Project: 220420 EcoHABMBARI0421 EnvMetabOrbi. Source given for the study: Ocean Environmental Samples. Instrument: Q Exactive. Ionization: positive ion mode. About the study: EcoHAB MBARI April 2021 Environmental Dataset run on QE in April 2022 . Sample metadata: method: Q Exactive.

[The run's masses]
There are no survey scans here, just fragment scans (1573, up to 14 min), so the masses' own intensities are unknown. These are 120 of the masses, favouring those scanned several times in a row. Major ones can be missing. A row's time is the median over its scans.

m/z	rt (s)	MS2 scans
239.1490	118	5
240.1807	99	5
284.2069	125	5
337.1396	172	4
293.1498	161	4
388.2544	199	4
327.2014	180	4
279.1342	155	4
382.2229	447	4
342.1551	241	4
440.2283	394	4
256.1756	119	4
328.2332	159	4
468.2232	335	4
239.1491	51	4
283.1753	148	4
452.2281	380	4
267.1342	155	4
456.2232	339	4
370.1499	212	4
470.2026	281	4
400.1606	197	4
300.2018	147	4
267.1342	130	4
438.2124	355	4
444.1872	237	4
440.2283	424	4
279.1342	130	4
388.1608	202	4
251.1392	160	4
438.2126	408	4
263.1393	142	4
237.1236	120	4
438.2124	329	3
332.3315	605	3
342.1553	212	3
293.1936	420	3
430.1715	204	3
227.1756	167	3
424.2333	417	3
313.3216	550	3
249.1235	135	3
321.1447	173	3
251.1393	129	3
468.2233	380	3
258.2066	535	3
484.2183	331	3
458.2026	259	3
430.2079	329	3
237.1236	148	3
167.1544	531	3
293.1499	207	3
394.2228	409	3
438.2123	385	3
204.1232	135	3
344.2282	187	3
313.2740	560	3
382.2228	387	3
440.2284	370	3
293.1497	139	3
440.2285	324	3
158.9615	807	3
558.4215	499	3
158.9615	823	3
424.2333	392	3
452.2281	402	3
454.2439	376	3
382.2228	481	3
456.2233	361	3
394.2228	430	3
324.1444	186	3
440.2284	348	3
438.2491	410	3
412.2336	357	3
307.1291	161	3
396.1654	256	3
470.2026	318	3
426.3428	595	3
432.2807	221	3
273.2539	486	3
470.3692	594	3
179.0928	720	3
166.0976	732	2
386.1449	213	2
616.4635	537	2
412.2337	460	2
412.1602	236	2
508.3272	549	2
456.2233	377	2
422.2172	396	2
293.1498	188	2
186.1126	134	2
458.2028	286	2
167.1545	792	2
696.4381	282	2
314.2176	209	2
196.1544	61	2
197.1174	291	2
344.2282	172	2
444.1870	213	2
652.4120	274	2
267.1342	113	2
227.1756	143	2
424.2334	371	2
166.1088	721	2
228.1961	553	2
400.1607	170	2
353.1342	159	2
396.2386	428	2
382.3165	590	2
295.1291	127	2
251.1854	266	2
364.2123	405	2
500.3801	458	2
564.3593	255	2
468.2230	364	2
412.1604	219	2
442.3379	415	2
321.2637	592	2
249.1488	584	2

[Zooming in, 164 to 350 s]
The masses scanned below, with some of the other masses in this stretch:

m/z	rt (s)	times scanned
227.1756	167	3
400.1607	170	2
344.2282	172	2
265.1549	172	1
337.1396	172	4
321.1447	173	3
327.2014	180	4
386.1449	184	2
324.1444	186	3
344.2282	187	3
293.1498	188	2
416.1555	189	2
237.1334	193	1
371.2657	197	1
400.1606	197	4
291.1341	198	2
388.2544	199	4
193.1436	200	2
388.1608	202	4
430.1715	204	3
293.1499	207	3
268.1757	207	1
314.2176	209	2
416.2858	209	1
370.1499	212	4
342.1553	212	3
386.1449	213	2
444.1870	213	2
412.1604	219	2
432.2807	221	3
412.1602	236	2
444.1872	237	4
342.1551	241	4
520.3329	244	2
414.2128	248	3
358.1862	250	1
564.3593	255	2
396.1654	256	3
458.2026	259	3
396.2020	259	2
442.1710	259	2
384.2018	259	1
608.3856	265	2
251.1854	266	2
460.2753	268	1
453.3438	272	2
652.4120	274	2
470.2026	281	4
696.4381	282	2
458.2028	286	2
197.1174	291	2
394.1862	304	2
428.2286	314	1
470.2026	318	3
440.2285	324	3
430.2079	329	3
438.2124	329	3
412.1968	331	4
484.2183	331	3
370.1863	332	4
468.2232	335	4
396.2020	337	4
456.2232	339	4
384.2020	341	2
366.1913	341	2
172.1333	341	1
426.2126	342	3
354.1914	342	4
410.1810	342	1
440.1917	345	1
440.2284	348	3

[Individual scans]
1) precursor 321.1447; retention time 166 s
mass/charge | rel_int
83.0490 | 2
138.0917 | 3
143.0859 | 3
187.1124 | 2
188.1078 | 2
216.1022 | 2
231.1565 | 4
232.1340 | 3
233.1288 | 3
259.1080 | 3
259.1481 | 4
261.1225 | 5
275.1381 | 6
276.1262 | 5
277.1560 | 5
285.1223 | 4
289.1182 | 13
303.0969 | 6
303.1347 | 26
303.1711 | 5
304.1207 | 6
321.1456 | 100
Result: The ion is C16H21N2O5+.
Fragment ions:
  83.0490 C5H7O+
  138.0917 C8H12NO+
  143.0859 C11H11+
  187.1124 C13H15O+
  188.1078 C12H14NO+
  216.1022 C13H14NO2+
  232.1340 C14H18NO2+
  233.1288 C13H17N2O2+
  259.1080 C14H15N2O3+
  277.1560 C15H21N2O3+
  289.1182 C15H17N2O4+
  303.1347 C16H19N2O4+
  321.1456 C16H21N2O5+ (precursor)

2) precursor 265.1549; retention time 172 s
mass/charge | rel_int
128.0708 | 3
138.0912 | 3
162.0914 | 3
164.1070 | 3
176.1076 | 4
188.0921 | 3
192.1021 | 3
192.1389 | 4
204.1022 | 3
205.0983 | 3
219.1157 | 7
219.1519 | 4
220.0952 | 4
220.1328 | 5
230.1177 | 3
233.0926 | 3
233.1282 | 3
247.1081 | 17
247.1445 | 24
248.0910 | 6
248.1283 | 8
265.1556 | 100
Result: The ion is C14H21N2O3+.
Fragment ions:
  128.0708 C6H10NO2+
  138.0912 C8H12NO+
  162.0914 C10H12NO+
  164.1070 C10H14NO+
  176.1076 C11H14NO+
  192.1021 C11H14NO2+
  192.1389 C12H18NO+
  204.1022 C12H14NO2+
  205.0983 C11H13N2O2+
  220.1328 C13H18NO2+
  230.1177 C14H16NO2+
  233.1282 C13H17N2O2+
  247.1445 C14H19N2O2+
  248.1283 C14H18NO3+
  265.1556 C14H21N2O3+ (precursor)

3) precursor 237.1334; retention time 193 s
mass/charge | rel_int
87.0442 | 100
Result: Ion C10H21O6+, likely [M+H]+ of C10H20O6; structure open.
Possible structures for C10H20O6 [M+H]+ (probability):
  2-[2-[2-(2-hydroxyethoxy)ethoxy]ethoxy]ethyl acetate, CC(=O)OCCOCCOCCOCCO (in silico): 0.18
  other: 0.82
Fragment ions:
  87.0442 C4H7O2+

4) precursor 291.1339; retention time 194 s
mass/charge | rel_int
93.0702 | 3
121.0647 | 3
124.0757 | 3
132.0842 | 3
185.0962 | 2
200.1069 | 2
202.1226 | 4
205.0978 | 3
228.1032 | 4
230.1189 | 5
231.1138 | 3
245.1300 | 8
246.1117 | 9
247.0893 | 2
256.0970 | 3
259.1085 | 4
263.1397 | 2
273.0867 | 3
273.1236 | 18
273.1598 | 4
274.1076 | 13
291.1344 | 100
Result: The ion is C15H19N2O4+.
Fragment ions:
  93.0702 C7H9+
  121.0647 C8H9O+
  124.0757 C7H10NO+
  185.0962 C13H13O+
  200.1069 C13H14NO+
  202.1226 C13H16NO+
  205.0978 C11H13N2O2+
  231.1138 C13H15N2O2+
  256.0970 C15H14NO3+
  259.1085 C14H15N2O3+
  263.1397 C14H19N2O3+
  273.1236 C15H17N2O3+
  274.1076 C15H16NO4+
  291.1344 C15H19N2O4+ (precursor)

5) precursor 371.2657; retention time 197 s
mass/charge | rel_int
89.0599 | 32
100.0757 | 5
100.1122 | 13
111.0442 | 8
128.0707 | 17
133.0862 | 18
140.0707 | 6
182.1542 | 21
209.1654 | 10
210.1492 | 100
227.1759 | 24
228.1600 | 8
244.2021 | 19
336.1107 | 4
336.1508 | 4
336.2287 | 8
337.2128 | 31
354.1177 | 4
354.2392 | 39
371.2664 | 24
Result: Ion C18H35N4O4+, likely [M+H]+ of C18H34N4O4; structure open.
Possible structures for C18H34N4O4 [M+H]+ (probability):
  N'-[6-[(6-amino-6-oxohexanoyl)amino]hexyl]hexanediamide, NC(=O)CCCCC(=O)NCCCCCCNC(=O)CCCCC(N)=O: 0.49
  other: 0.51
Fragment ions:
  100.0757 C5H10NO+
  100.1122 C6H14N+
  111.0442 C6H7O2+
  128.0707 C6H10NO2+
  140.0707 C7H10NO2+
  182.1542 C11H20NO+
  209.1654 C12H21N2O+
  210.1492 C12H20NO2+
  227.1759 C12H23N2O2+
  228.1600 C12H22NO3+
  244.2021 C12H26N3O2+
  336.2287 C18H30N3O3+
  354.2392 C18H32N3O4+
  371.2664 C18H35N4O4+ (precursor)

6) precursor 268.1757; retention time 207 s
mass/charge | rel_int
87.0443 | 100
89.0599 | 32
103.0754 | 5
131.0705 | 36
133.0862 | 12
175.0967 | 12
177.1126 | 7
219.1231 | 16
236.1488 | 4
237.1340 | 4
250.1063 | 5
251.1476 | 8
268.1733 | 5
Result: Ion C11H26NO6+, likely [M+NH4]+ of C11H22O6; structure open.
Possible structures for C11H22O6 [M+NH4]+ (probability):
  methyl 3-[2-[2-(2-methoxyethoxy)ethoxy]ethoxy]propanoate, COCCOCCOCCOCCC(=O)OC: 0.12
  other: 0.88
Fragment ions:
  87.0443 C4H7O2+
  89.0599 C4H9O2+
  103.0754 C5H11O2+
  131.0705 C6H11O3+
  133.0862 C6H13O3+
  175.0967 C8H15O4+
  177.1126 C8H17O4+
  219.1231 C10H19O5+
  236.1488 C10H22NO5+
  237.1340 C10H21O6+
  268.1733 C11H26NO6+ (precursor)

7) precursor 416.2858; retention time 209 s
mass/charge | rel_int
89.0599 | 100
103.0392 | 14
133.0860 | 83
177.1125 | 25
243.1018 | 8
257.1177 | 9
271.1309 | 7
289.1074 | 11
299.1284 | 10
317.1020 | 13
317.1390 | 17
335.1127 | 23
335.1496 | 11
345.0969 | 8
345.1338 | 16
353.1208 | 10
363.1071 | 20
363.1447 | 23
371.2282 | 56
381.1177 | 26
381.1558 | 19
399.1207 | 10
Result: Ion C18H42NO9+, likely [M+NH4]+ of C18H38O9; structure open. Class: Organooxygen compounds.
Fragment ions:
  89.0599 C4H9O2+
  103.0392 C4H7O3+
  133.0860 C6H13O3+
  177.1125 C8H17O4+
  371.2282 C16H35O9+

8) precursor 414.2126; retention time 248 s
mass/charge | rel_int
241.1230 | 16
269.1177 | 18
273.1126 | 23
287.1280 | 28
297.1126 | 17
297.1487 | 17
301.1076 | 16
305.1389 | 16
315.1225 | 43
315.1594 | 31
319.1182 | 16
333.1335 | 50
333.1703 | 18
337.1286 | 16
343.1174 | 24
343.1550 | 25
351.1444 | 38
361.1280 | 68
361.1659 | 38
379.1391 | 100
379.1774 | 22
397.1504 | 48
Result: Ion C20H32NO8+, likely [M+NH4]+ of C20H28O8; structure open.
Fragment ions:
  269.1177 C17H17O3+
  287.1280 C17H19O4+
  297.1126 C18H17O4+
  297.1487 C19H21O3+
  301.1076 C17H17O5+
  305.1389 C17H21O5+
  315.1225 C18H19O5+
  315.1594 C19H23O4+
  319.1182 C17H19O6+
  333.1335 C18H21O6+
  333.1703 C19H25O5+
  337.1286 C17H21O7+
  343.1550 C20H23O5+
  351.1444 C18H23O7+
  361.1659 C20H25O6+

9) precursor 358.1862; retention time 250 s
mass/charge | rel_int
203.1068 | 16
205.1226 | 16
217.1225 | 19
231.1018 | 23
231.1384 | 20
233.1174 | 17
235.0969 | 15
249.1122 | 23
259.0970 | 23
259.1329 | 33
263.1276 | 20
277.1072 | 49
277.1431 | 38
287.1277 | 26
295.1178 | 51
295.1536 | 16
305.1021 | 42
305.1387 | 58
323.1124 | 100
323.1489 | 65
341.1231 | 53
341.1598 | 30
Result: Ion C17H28NO7+, likely [M+NH4]+ of C17H24O7; structure open.
Fragment ions:
  205.1226 C13H17O2+
  217.1225 C14H17O2+
  231.1018 C14H15O3+
  231.1384 C15H19O2+
  233.1174 C14H17O3+
  249.1122 C14H17O4+
  259.0970 C15H15O4+
  259.1329 C16H19O3+
  263.1276 C15H19O4+
  277.1072 C15H17O5+
  277.1431 C16H21O4+
  287.1277 C17H19O4+
  295.1178 C15H19O6+
  295.1536 C16H23O5+
  305.1387 C17H21O5+
  323.1489 C17H23O6+
  341.1598 C17H25O7+

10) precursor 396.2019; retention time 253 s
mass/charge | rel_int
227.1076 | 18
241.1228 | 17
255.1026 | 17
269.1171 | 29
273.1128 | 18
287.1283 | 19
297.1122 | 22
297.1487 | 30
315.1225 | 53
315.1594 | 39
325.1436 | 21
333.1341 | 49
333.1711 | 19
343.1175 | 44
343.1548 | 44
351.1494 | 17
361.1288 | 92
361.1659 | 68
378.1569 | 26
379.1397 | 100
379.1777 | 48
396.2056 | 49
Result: Ion C20H30NO7+, likely [M+NH4]+ of C20H26O7; structure open.
Fragment ions:
  269.1171 C17H17O3+
  287.1283 C17H19O4+
  297.1122 C18H17O4+
  297.1487 C19H21O3+
  315.1225 C18H19O5+
  315.1594 C19H23O4+
  325.1436 C20H21O4+
  333.1341 C18H21O6+
  333.1711 C19H25O5+
  343.1548 C20H23O5+
  361.1659 C20H25O6+
  396.2056 C20H30NO7+ (precursor)

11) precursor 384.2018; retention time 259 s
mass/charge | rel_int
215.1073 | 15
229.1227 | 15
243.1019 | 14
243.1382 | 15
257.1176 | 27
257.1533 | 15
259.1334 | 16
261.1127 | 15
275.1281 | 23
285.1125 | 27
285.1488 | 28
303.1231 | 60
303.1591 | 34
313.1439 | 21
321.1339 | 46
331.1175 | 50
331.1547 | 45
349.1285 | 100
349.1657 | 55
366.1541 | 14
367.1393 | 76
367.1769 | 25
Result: Ion C19H30NO7+, likely [M+NH4]+ of C19H26O7; structure open.
Fragment ions:
  243.1382 C16H19O2+
  257.1176 C16H17O3+
  257.1533 C17H21O2+
  259.1334 C16H19O3+
  275.1281 C16H19O4+
  285.1125 C17H17O4+
  285.1488 C18H21O3+
  303.1231 C17H19O5+
  303.1591 C18H23O4+
  313.1439 C19H21O4+
  321.1339 C17H21O6+
  331.1547 C19H23O5+
  349.1657 C19H25O6+

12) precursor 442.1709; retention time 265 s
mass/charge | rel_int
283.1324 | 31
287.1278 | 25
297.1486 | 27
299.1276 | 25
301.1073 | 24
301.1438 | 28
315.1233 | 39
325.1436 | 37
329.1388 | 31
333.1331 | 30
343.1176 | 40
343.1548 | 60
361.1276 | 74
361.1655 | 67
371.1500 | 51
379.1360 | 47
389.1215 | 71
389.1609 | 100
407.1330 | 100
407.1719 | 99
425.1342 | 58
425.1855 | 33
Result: Ion C20H28NO10+, likely [M+NH4]+ of C20H24O10; structure open.
Fragment ions:
  283.1324 C18H19O3+
  287.1278 C17H19O4+
  297.1486 C19H21O3+
  299.1276 C18H19O4+
  301.1073 C17H17O5+
  301.1438 C18H21O4+
  315.1233 C18H19O5+
  329.1388 C19H21O5+
  333.1331 C18H21O6+
  343.1176 C19H19O6+
  361.1276 C19H21O7+
  407.1330 C20H23O9+

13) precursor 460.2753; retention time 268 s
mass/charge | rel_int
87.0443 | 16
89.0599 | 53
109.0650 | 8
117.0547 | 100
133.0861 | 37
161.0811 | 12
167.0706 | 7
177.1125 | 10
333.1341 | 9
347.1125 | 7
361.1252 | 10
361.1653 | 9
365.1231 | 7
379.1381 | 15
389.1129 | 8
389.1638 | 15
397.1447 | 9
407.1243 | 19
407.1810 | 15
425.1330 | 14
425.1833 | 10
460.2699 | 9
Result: Ion C19H42NO11+, likely [M+NH4]+ of C19H38O11; structure open. Class: Carboxylic acids and derivatives.
Possible structures for C19H38O11 [M+NH4]+ (probability):
  COC(=O)COCCOCCOCCOCCOCCOCCOCCOCCO: 0.22
  O=C(O)CCOCCOCCOCCOCCOCCOCCOCCOCCO: 0.07
  other: 0.71
Fragment ions:
  87.0443 C4H7O2+
  89.0599 C4H9O2+
  109.0650 C7H9O+
  117.0547 C5H9O3+
  133.0861 C6H13O3+
  161.0811 C7H13O4+
  167.0706 C9H11O3+
  177.1125 C8H17O4+

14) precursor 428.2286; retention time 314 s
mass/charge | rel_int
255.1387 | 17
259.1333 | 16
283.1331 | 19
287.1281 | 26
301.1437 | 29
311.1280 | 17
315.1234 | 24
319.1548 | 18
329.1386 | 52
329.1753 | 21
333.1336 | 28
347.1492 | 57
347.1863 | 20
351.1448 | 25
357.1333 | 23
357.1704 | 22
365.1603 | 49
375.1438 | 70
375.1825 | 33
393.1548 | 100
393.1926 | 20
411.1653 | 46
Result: Ion C21H34NO8+, likely [M+NH4]+ of C21H30O8; structure open.
Fragment ions:
  283.1331 C18H19O3+
  301.1437 C18H21O4+
  311.1280 C19H19O4+
  315.1234 C18H19O5+
  319.1548 C18H23O5+
  329.1386 C19H21O5+
  329.1753 C20H25O4+
  333.1336 C18H21O6+
  347.1492 C19H23O6+
  347.1863 C20H27O5+
  351.1448 C18H23O7+
  357.1704 C21H25O5+
  365.1603 C19H25O7+
  393.1926 C21H29O7+

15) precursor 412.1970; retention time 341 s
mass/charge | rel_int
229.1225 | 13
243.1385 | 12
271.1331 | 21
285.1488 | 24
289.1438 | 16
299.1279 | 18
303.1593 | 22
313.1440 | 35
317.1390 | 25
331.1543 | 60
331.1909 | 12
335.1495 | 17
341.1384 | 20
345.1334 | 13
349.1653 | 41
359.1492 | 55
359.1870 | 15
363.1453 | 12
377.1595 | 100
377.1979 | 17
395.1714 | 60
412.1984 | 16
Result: Ion C20H30NO8+, likely [M+NH4]+ of C20H26O8; structure open.
Fragment ions:
  229.1225 C15H17O2+
  243.1385 C16H19O2+
  271.1331 C17H19O3+
  285.1488 C18H21O3+
  289.1438 C17H21O4+
  299.1279 C18H19O4+
  303.1593 C18H23O4+
  313.1440 C19H21O4+
  317.1390 C18H21O5+
  331.1543 C19H23O5+
  335.1495 C18H23O6+
  341.1384 C20H21O5+
  345.1334 C19H21O6+
  349.1653 C19H25O6+
  359.1492 C20H23O6+
  363.1453 C19H23O7+
  377.1595 C20H25O7+
  395.1714 C20H27O8+
  412.1984 C20H30NO8+ (precursor)

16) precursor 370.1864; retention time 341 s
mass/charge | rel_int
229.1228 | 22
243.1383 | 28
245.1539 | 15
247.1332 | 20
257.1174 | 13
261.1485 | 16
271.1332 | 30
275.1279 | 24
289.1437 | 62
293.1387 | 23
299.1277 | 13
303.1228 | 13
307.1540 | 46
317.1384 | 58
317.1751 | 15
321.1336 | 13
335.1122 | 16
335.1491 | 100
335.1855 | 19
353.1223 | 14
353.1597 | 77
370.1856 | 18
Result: Ion C18H28NO7+, likely [M+NH4]+ of C18H24O7; structure open.
Fragment ions:
  229.1228 C15H17O2+
  243.1383 C16H19O2+
  245.1539 C16H21O2+
  247.1332 C15H19O3+
  257.1174 C16H17O3+
  261.1485 C16H21O3+
  271.1332 C17H19O3+
  275.1279 C16H19O4+
  289.1437 C17H21O4+
  293.1387 C16H21O5+
  299.1277 C18H19O4+
  303.1228 C17H19O5+
  307.1540 C17H23O5+
  317.1384 C18H21O5+
  321.1336 C17H21O6+
  335.1491 C18H23O6+
  353.1597 C18H25O7+
  370.1856 C18H28NO7+ (precursor)

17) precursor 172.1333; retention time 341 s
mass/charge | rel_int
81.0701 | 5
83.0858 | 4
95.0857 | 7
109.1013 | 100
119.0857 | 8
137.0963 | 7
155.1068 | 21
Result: Ion C9H18NO2+, likely [M+NH4]+ of C9H14O2; structure open.
Fragment ions:
  81.0701 C6H9+
  83.0858 C6H11+
  95.0857 C7H11+
  109.1013 C8H13+
  119.0857 C9H11+
  137.0963 C9H13O+
  155.1068 C9H15O2+

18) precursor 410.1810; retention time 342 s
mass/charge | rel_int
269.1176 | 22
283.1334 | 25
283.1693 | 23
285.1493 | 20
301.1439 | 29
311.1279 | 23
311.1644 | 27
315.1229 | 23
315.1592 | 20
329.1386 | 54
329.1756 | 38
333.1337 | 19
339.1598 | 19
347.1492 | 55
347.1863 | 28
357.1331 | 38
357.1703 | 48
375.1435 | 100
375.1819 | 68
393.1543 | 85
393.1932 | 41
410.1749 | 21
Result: Ion C20H28NO8+, likely [M+NH4]+ of C20H24O8; structure open.
Fragment ions:
  269.1176 C17H17O3+
  283.1334 C18H19O3+
  283.1693 C19H23O2+
  285.1493 C18H21O3+
  301.1439 C18H21O4+
  311.1279 C19H19O4+
  315.1229 C18H19O5+
  315.1592 C19H23O4+
  329.1386 C19H21O5+
  333.1337 C18H21O6+
  347.1492 C19H23O6+
  357.1331 C20H21O6+
  375.1435 C20H23O7+
  393.1543 C20H25O8+

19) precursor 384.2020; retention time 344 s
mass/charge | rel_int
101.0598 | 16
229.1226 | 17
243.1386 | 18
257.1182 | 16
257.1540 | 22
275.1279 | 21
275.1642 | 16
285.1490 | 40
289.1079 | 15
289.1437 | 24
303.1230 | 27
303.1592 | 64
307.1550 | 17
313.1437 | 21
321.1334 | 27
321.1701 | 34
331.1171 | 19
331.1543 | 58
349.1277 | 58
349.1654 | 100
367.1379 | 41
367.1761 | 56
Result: Ion C19H30NO7+, likely [M+NH4]+ of C19H26O7; structure open.
Fragment ions:
  101.0598 C5H9O2+
  243.1386 C16H19O2+
  257.1182 C16H17O3+
  257.1540 C17H21O2+
  275.1279 C16H19O4+
  275.1642 C17H23O3+
  285.1490 C18H21O3+
  289.1079 C16H17O5+
  289.1437 C17H21O4+
  303.1230 C17H19O5+
  303.1592 C18H23O4+
  307.1550 C17H23O5+
  313.1437 C19H21O4+
  321.1334 C17H21O6+
  321.1701 C18H25O5+
  331.1543 C19H23O5+
  349.1654 C19H25O6+
  367.1761 C19H27O7+

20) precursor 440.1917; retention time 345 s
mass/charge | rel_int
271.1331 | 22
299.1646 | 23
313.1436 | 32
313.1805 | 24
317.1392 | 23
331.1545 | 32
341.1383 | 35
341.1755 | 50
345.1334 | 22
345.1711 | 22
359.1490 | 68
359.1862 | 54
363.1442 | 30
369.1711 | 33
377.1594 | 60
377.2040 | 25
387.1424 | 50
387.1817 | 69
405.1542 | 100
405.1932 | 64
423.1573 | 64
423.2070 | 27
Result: Ion C21H30NO9+, likely [M+NH4]+ of C21H26O9; structure open.
Fragment ions:
  271.1331 C17H19O3+
  299.1646 C19H23O3+
  313.1436 C19H21O4+
  313.1805 C20H25O3+
  317.1392 C18H21O5+
  331.1545 C19H23O5+
  341.1383 C20H21O5+
  345.1334 C19H21O6+
  345.1711 C20H25O5+
  359.1490 C20H23O6+
  363.1442 C19H23O7+
  377.1594 C20H25O7+
  405.1542 C21H25O8+

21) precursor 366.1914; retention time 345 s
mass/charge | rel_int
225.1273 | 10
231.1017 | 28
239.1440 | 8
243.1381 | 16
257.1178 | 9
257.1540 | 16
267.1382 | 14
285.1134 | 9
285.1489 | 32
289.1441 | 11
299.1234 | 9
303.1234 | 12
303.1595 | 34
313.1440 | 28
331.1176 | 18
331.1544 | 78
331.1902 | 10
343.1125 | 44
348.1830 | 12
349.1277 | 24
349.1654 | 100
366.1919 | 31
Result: Ion C19H28NO6+, likely [M+NH4]+ of C19H24O6; structure open.
Fragment ions:
  225.1273 C16H17O+
  231.1017 C14H15O3+
  239.1440 C17H19O+
  243.1381 C16H19O2+
  257.1178 C16H17O3+
  257.1540 C17H21O2+
  267.1382 C18H19O2+
  285.1134 C17H17O4+
  285.1489 C18H21O3+
  289.1441 C17H21O4+
  303.1234 C17H19O5+
  303.1595 C18H23O4+
  313.1440 C19H21O4+
  331.1544 C19H23O5+
  349.1654 C19H25O6+
  366.1919 C19H28NO6+ (precursor)

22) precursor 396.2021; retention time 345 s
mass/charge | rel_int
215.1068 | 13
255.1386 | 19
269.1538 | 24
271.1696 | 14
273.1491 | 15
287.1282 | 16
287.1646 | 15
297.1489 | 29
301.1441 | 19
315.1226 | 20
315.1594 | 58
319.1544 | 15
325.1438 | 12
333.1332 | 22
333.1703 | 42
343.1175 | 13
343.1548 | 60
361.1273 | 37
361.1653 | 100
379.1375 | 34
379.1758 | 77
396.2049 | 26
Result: Ion C20H30NO7+, likely [M+NH4]+ of C20H26O7; structure open.
Fragment ions:
  215.1068 C14H15O2+
  255.1386 C17H19O2+
  269.1538 C18H21O2+
  271.1696 C18H23O2+
  273.1491 C17H21O3+
  287.1282 C17H19O4+
  287.1646 C18H23O3+
  297.1489 C19H21O3+
  301.1441 C18H21O4+
  315.1226 C18H19O5+
  315.1594 C19H23O4+
  319.1544 C18H23O5+
  325.1438 C20H21O4+
  333.1332 C18H21O6+
  333.1703 C19H25O5+
  343.1548 C20H23O5+
  361.1653 C20H25O6+
  379.1758 C20H27O7+
  396.2049 C20H30NO7+ (precursor)

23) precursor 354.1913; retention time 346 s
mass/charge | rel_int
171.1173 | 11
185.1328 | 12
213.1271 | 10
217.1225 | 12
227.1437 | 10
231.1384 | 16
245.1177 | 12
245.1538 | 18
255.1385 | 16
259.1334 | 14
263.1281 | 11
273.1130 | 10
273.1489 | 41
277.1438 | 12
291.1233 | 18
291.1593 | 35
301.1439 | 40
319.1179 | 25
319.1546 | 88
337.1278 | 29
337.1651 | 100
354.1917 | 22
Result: Ion C18H28NO6+, likely [M+NH4]+ of C18H24O6; structure open.
Fragment ions:
  171.1173 C13H15+
  185.1328 C14H17+
  213.1271 C15H17O+
  217.1225 C14H17O2+
  227.1437 C16H19O+
  231.1384 C15H19O2+
  245.1177 C15H17O3+
  245.1538 C16H21O2+
  255.1385 C17H19O2+
  259.1334 C16H19O3+
  263.1281 C15H19O4+
  273.1130 C16H17O4+
  273.1489 C17H21O3+
  277.1438 C16H21O4+
  291.1233 C16H19O5+
  291.1593 C17H23O4+
  301.1439 C18H21O4+
  319.1546 C18H23O5+
  337.1651 C18H25O6+
  354.1917 C18H28NO6+ (precursor)

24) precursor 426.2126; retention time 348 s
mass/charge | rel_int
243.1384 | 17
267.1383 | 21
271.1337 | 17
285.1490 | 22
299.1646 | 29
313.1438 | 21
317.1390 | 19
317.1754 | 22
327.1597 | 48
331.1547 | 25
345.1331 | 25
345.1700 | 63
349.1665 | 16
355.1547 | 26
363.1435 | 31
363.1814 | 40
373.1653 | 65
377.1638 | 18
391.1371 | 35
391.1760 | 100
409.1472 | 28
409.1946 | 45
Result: Ion C21H32NO8+, likely [M+NH4]+ of C21H28O8; structure open.
Fragment ions:
  243.1384 C16H19O2+
  267.1383 C18H19O2+
  285.1490 C18H21O3+
  299.1646 C19H23O3+
  313.1438 C19H21O4+
  317.1390 C18H21O5+
  317.1754 C19H25O4+
  327.1597 C20H23O4+
  331.1547 C19H23O5+
  345.1331 C19H21O6+
  345.1700 C20H25O5+
  355.1547 C21H23O5+
  363.1435 C19H23O7+
  363.1814 C20H27O6+
  373.1653 C21H25O6+
  391.1760 C21H27O7+

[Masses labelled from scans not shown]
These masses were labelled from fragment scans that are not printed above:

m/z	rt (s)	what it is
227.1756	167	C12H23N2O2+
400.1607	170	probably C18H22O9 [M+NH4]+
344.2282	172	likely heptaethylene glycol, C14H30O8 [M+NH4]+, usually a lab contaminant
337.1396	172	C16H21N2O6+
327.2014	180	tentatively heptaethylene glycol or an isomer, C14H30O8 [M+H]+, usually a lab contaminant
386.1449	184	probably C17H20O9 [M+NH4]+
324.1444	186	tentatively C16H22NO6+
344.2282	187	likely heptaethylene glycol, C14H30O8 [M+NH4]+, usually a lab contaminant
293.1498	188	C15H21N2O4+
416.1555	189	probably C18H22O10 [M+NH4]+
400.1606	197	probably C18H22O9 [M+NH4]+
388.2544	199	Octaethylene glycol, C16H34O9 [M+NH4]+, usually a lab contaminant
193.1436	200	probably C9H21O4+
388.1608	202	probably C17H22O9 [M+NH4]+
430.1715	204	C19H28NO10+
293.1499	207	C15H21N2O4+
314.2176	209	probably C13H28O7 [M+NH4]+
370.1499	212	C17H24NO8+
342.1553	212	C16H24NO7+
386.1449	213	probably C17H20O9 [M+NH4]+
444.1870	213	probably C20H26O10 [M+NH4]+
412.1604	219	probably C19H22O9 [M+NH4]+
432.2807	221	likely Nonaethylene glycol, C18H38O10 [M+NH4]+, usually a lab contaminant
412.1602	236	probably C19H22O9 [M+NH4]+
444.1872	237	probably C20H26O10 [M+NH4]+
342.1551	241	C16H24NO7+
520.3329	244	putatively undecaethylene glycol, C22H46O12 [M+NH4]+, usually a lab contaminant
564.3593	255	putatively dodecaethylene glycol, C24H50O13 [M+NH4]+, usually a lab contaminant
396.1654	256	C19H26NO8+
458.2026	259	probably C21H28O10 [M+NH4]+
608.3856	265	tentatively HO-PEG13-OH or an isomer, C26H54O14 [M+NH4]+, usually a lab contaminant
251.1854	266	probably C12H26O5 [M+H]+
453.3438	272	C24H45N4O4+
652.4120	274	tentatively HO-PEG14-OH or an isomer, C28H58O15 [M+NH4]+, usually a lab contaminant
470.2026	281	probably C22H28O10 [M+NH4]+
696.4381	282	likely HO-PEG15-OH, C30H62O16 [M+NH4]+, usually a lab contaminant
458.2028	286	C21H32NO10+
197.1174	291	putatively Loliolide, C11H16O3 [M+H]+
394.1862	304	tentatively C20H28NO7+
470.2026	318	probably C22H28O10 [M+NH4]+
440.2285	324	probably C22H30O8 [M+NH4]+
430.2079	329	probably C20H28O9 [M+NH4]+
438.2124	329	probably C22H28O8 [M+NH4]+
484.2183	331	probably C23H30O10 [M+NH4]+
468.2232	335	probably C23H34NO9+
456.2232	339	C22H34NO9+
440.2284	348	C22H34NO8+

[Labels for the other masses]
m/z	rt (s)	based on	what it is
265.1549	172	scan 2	C14H21N2O3+
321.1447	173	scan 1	C16H21N2O5+
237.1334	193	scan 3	probably C10H20O6 [M+H]+
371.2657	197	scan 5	probably C18H34N4O4 [M+H]+
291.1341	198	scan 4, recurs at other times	C15H19N2O4+ (perhaps background, or a peak's tail)
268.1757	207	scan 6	probably C11H22O6 [M+NH4]+
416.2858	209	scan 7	probably C18H38O9 [M+NH4]+
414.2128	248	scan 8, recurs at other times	probably C20H28O8 [M+NH4]+ (perhaps background, or a peak's tail)
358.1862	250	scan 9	probably C17H24O7 [M+NH4]+
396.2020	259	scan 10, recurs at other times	probably C20H26O7 [M+NH4]+ (perhaps background, or a peak's tail)
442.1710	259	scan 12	probably C20H24O10 [M+NH4]+
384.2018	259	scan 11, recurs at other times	probably C19H26O7 [M+NH4]+ (perhaps background, or a peak's tail)
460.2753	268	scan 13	probably C19H38O11 [M+NH4]+
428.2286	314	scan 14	probably C21H30O8 [M+NH4]+
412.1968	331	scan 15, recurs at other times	probably C20H26O8 [M+NH4]+ (perhaps background, or a peak's tail)
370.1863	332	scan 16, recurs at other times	probably C18H24O7 [M+NH4]+ (perhaps background, or a peak's tail)
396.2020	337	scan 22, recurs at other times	probably C20H26O7 [M+NH4]+ (perhaps background, or a peak's tail)
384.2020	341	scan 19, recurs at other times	probably C19H26O7 [M+NH4]+ (perhaps background, or a peak's tail)
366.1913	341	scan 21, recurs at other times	probably C19H24O6 [M+NH4]+ (perhaps background, or a peak's tail)
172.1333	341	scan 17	probably C9H14O2 [M+NH4]+
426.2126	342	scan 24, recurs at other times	probably C21H28O8 [M+NH4]+ (perhaps background, or a peak's tail)
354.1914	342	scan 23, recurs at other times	probably C18H24O6 [M+NH4]+ (perhaps background, or a peak's tail)
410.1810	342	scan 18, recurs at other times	probably C20H24O8 [M+NH4]+ (perhaps background, or a peak's tail)
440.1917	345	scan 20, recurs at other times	probably C21H26O9 [M+NH4]+ (perhaps background, or a peak's tail)